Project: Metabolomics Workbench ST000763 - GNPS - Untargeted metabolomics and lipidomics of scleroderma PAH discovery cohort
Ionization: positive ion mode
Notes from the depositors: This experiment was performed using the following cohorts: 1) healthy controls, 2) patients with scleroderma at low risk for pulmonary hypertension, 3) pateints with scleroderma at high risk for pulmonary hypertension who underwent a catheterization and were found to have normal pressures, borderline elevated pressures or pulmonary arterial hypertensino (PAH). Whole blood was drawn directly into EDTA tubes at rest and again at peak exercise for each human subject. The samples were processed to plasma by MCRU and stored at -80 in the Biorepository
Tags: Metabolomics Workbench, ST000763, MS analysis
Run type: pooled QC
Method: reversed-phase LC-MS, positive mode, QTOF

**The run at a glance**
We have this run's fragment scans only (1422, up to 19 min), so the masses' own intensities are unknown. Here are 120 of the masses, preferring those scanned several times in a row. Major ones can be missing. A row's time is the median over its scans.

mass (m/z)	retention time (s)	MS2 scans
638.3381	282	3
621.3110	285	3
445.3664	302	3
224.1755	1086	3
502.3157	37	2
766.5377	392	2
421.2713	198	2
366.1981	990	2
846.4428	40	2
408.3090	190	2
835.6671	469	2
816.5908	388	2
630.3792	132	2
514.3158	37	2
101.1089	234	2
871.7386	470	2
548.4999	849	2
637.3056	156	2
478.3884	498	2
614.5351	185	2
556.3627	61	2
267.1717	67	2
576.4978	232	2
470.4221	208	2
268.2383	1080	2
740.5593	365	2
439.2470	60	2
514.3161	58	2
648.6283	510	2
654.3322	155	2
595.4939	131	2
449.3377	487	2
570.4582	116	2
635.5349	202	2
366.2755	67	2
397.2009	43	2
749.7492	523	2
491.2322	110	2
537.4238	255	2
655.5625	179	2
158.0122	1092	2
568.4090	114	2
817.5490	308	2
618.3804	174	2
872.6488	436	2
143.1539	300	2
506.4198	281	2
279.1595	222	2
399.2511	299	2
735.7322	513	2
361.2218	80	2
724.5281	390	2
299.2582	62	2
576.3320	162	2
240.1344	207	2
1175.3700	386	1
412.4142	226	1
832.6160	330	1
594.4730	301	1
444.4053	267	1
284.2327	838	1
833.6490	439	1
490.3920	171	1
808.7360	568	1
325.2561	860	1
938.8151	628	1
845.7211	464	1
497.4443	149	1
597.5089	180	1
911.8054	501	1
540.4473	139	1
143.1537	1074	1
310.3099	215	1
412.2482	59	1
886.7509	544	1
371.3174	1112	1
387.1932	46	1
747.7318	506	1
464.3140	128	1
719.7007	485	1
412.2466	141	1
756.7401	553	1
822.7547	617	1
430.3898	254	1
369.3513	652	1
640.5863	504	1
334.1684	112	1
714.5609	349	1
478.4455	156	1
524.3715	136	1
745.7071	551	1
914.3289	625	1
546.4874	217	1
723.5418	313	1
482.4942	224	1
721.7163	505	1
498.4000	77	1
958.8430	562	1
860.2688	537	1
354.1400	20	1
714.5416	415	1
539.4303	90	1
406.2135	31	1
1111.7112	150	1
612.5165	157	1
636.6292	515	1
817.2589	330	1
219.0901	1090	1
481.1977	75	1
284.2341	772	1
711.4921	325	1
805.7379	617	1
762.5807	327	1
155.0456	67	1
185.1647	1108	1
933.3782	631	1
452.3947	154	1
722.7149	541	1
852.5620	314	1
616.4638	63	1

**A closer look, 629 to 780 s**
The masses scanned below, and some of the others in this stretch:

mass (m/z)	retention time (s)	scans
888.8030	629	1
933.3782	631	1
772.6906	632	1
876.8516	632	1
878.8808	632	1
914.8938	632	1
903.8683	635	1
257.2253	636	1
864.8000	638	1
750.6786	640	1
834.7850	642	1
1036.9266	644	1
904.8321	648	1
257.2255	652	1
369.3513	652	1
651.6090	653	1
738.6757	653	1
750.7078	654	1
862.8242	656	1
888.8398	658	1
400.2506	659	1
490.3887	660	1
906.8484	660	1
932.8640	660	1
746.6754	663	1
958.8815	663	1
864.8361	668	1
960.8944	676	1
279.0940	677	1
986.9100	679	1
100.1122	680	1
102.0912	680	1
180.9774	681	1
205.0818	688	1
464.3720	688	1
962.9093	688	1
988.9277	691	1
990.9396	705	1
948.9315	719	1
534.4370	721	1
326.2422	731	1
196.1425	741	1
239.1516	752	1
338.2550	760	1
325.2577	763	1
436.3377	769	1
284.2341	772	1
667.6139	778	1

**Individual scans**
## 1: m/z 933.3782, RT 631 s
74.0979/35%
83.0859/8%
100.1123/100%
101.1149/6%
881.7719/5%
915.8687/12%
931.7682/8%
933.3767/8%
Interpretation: Small ions: 100.1123 C6H14N+, 83.0859 C6H11+.

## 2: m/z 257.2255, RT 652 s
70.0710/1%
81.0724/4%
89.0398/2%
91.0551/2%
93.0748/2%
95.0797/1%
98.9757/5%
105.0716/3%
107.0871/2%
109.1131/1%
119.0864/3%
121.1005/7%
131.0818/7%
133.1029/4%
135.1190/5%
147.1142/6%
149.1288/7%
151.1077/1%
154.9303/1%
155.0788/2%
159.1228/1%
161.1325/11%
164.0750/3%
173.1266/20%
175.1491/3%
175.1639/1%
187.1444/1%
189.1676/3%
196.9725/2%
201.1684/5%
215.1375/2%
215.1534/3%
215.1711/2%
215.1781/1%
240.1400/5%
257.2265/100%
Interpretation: Composition C19H29+; not identified further. This scan alone may not settle the call.

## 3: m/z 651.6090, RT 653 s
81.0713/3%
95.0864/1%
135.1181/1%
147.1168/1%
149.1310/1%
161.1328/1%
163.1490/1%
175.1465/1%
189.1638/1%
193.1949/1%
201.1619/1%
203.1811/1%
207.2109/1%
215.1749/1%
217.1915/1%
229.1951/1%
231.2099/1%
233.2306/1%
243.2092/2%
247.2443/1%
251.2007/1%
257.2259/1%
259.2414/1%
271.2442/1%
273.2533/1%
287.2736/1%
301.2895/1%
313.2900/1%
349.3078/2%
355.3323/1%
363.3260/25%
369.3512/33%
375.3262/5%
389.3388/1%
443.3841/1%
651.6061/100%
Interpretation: Fragments: 369.3512 C27H45+, 363.3260 C24H43O2+. A weak lead: CE 18:1, C45H78O2, [M+H]+. (p = 0.60)

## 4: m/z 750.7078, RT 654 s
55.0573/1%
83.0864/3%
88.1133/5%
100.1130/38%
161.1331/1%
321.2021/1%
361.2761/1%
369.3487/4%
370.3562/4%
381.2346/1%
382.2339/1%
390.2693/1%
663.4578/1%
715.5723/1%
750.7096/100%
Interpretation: Small ions: 100.1130 C6H14N+, 83.0864 C6H11+.

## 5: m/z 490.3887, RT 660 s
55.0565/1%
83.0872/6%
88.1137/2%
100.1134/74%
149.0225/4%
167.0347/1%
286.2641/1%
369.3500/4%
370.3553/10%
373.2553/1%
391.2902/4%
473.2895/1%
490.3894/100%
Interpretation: Composition C30H52NO4+; not identified further. This scan alone may not settle the call.

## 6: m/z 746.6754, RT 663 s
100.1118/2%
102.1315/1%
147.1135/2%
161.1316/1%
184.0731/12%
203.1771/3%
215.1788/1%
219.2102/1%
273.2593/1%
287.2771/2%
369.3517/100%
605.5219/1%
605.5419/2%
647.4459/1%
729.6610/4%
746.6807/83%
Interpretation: Tentative formulas, best first: C46H88N3O4+ 0.09.

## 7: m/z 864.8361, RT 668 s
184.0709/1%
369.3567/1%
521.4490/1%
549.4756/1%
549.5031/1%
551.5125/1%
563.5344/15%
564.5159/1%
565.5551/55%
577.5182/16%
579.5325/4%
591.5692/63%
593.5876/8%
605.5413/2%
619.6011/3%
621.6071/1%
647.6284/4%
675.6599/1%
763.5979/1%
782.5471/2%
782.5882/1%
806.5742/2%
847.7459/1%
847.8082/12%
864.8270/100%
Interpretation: Mass differences fit NH3 to 847.8082. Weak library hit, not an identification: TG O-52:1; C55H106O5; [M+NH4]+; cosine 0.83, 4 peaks.

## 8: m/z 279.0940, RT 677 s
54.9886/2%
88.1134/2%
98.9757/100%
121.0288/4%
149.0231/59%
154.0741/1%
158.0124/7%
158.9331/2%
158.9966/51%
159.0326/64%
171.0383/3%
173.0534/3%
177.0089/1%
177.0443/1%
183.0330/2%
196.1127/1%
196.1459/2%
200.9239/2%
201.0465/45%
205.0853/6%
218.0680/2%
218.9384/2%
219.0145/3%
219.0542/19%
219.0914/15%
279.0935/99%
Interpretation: Mass differences fit C6H6 to 201.0465. Composition C18H16OP+; not identified further. Some main peaks are unassigned, so the spectrum may be mixed.

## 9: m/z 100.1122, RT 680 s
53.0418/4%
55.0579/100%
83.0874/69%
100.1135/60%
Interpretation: Composition C6H14N+; not identified further. May be an in-source fragment.

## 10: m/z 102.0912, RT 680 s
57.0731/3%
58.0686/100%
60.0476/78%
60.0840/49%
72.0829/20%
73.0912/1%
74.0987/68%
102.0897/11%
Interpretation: Tentative composition C5H12NO+.

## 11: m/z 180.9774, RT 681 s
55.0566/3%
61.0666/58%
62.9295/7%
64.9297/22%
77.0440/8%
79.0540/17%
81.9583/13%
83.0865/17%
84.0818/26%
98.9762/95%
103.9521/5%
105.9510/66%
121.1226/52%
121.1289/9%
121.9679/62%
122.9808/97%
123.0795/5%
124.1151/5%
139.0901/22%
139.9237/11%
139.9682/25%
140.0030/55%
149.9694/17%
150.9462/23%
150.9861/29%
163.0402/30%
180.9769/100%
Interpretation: Likely inorganic or metal-containing ion. This scan alone may not settle the call. (p = 0.61)

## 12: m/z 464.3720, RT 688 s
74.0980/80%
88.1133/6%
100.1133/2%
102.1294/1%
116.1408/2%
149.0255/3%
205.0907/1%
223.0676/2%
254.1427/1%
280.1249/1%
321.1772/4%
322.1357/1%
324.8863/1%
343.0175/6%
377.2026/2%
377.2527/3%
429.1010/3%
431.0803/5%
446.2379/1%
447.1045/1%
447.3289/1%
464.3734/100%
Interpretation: Tentative composition C28H50NO4+. This scan alone may not settle the call.

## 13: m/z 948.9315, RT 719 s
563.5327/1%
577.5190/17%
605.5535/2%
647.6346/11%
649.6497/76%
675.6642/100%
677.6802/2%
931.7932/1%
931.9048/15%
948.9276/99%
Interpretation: Assigned ions: 931.9048 C61H119O5+, 675.6642 C45H87O3+, 649.6497 C43H85O3+. Tentative composition C61H122NO5+.

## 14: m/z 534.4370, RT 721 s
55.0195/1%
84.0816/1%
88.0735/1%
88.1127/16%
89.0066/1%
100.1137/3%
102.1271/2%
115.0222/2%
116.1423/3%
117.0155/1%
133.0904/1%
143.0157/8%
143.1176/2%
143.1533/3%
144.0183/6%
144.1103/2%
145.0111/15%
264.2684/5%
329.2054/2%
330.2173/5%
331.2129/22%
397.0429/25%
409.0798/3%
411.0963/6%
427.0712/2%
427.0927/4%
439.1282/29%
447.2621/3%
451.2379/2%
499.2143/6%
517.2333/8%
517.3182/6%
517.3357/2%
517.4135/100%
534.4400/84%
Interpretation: Small ions: 88.1127 C5H14N+.

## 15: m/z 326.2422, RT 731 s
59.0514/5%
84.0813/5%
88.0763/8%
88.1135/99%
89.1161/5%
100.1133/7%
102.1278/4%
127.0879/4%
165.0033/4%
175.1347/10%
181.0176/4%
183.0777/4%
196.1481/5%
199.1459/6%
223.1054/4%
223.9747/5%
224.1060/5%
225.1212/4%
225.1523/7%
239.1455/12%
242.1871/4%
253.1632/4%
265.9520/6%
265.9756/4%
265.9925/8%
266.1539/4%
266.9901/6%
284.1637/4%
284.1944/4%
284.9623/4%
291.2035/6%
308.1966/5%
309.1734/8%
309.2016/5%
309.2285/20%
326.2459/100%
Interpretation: Small ions: 88.0763 C4H10NO+, 84.0813 C5H10N+.

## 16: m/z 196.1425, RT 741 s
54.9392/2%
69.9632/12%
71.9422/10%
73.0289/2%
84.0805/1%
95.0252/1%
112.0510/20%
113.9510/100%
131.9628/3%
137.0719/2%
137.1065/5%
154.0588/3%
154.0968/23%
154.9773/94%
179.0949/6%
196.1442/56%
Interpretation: Mass differences fit C3H6 to 154.0968. Small ions: 154.0968 C7H12N3O+.

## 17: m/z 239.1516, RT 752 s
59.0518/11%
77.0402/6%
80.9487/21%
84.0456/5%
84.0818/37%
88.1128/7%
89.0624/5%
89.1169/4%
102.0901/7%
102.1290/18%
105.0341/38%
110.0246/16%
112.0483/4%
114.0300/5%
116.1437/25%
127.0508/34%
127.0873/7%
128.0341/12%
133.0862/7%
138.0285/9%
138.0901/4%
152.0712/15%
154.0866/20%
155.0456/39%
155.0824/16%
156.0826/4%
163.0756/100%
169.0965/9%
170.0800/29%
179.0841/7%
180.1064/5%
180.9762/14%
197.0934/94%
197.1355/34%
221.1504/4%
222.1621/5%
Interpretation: Small ions: 154.0866 C8H12NO2+, 152.0712 C8H10NO2+, 127.0873 C6H11N2O+, 116.1437 C7H18N+, 110.0246 C5H4NO2+.

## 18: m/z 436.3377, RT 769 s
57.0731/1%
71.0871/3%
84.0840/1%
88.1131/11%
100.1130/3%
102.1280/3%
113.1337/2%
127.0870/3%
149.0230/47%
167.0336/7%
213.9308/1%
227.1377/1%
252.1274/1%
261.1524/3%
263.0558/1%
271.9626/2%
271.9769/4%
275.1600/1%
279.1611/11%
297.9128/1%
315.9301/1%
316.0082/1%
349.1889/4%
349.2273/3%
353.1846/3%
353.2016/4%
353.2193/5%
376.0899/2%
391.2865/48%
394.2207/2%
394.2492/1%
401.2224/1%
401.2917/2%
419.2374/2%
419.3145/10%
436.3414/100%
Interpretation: Small ions: 127.0870 C6H11N2O+, 102.1280 C6H16N+, 100.1130 C6H14N+, 88.1131 C5H14N+.

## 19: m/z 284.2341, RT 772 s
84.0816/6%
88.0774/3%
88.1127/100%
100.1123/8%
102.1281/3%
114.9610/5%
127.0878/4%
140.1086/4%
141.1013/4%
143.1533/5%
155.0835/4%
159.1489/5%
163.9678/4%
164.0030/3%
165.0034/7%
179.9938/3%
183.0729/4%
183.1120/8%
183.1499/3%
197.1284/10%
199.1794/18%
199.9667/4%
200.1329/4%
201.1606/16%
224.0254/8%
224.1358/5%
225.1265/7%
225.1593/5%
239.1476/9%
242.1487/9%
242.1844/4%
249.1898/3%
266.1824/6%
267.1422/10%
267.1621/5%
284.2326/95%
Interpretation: Small ions: 100.1123 C6H14N+, 88.1127 C5H14N+, 84.0816 C5H10N+.

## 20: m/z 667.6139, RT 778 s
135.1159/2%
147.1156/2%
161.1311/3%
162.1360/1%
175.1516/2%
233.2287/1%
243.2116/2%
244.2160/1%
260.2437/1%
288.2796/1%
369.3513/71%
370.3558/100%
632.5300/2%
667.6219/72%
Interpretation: Tentative formulas, best first: C44H79N2O2+ 0.71.

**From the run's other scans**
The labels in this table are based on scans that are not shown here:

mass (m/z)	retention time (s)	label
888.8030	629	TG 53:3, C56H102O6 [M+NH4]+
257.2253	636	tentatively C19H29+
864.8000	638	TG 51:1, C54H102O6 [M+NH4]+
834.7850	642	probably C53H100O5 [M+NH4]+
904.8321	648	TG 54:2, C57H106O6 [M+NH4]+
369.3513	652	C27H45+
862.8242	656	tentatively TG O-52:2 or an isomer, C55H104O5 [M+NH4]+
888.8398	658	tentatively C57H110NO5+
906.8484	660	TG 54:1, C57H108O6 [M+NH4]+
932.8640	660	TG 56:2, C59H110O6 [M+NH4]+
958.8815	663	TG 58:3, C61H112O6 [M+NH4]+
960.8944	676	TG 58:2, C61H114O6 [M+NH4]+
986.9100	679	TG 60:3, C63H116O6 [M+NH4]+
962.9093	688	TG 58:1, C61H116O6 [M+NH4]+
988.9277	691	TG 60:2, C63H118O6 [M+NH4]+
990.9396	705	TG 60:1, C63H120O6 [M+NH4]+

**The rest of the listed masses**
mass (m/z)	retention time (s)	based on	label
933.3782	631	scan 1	unlabelled
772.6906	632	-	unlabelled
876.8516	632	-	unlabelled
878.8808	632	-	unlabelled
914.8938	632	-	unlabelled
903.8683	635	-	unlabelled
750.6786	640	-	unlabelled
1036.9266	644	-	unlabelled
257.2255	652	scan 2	probably C19H29+
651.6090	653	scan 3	tentatively CE 18:1, C45H78O2 [M+H]+
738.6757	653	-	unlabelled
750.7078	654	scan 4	unlabelled
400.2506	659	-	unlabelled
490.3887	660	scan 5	probably C30H52NO4+
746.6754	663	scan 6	unlabelled
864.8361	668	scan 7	unlabelled
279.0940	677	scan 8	probably C18H16OP+ (the spectrum may be mixed)
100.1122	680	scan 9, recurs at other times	probably C6H14N+ (perhaps background, or a peak's tail)
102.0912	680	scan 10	tentatively C5H12NO+
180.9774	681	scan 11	probably an inorganic or metal-containing ion
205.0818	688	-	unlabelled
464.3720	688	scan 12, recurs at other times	tentatively C28H50NO4+ (perhaps background, or a peak's tail)
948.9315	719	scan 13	tentatively C61H122NO5+
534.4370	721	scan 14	unlabelled
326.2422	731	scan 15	unlabelled
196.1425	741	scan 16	unlabelled
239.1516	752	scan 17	unlabelled
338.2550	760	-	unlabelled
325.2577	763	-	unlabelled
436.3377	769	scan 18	unlabelled
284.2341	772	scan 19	unlabelled
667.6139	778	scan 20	unlabelled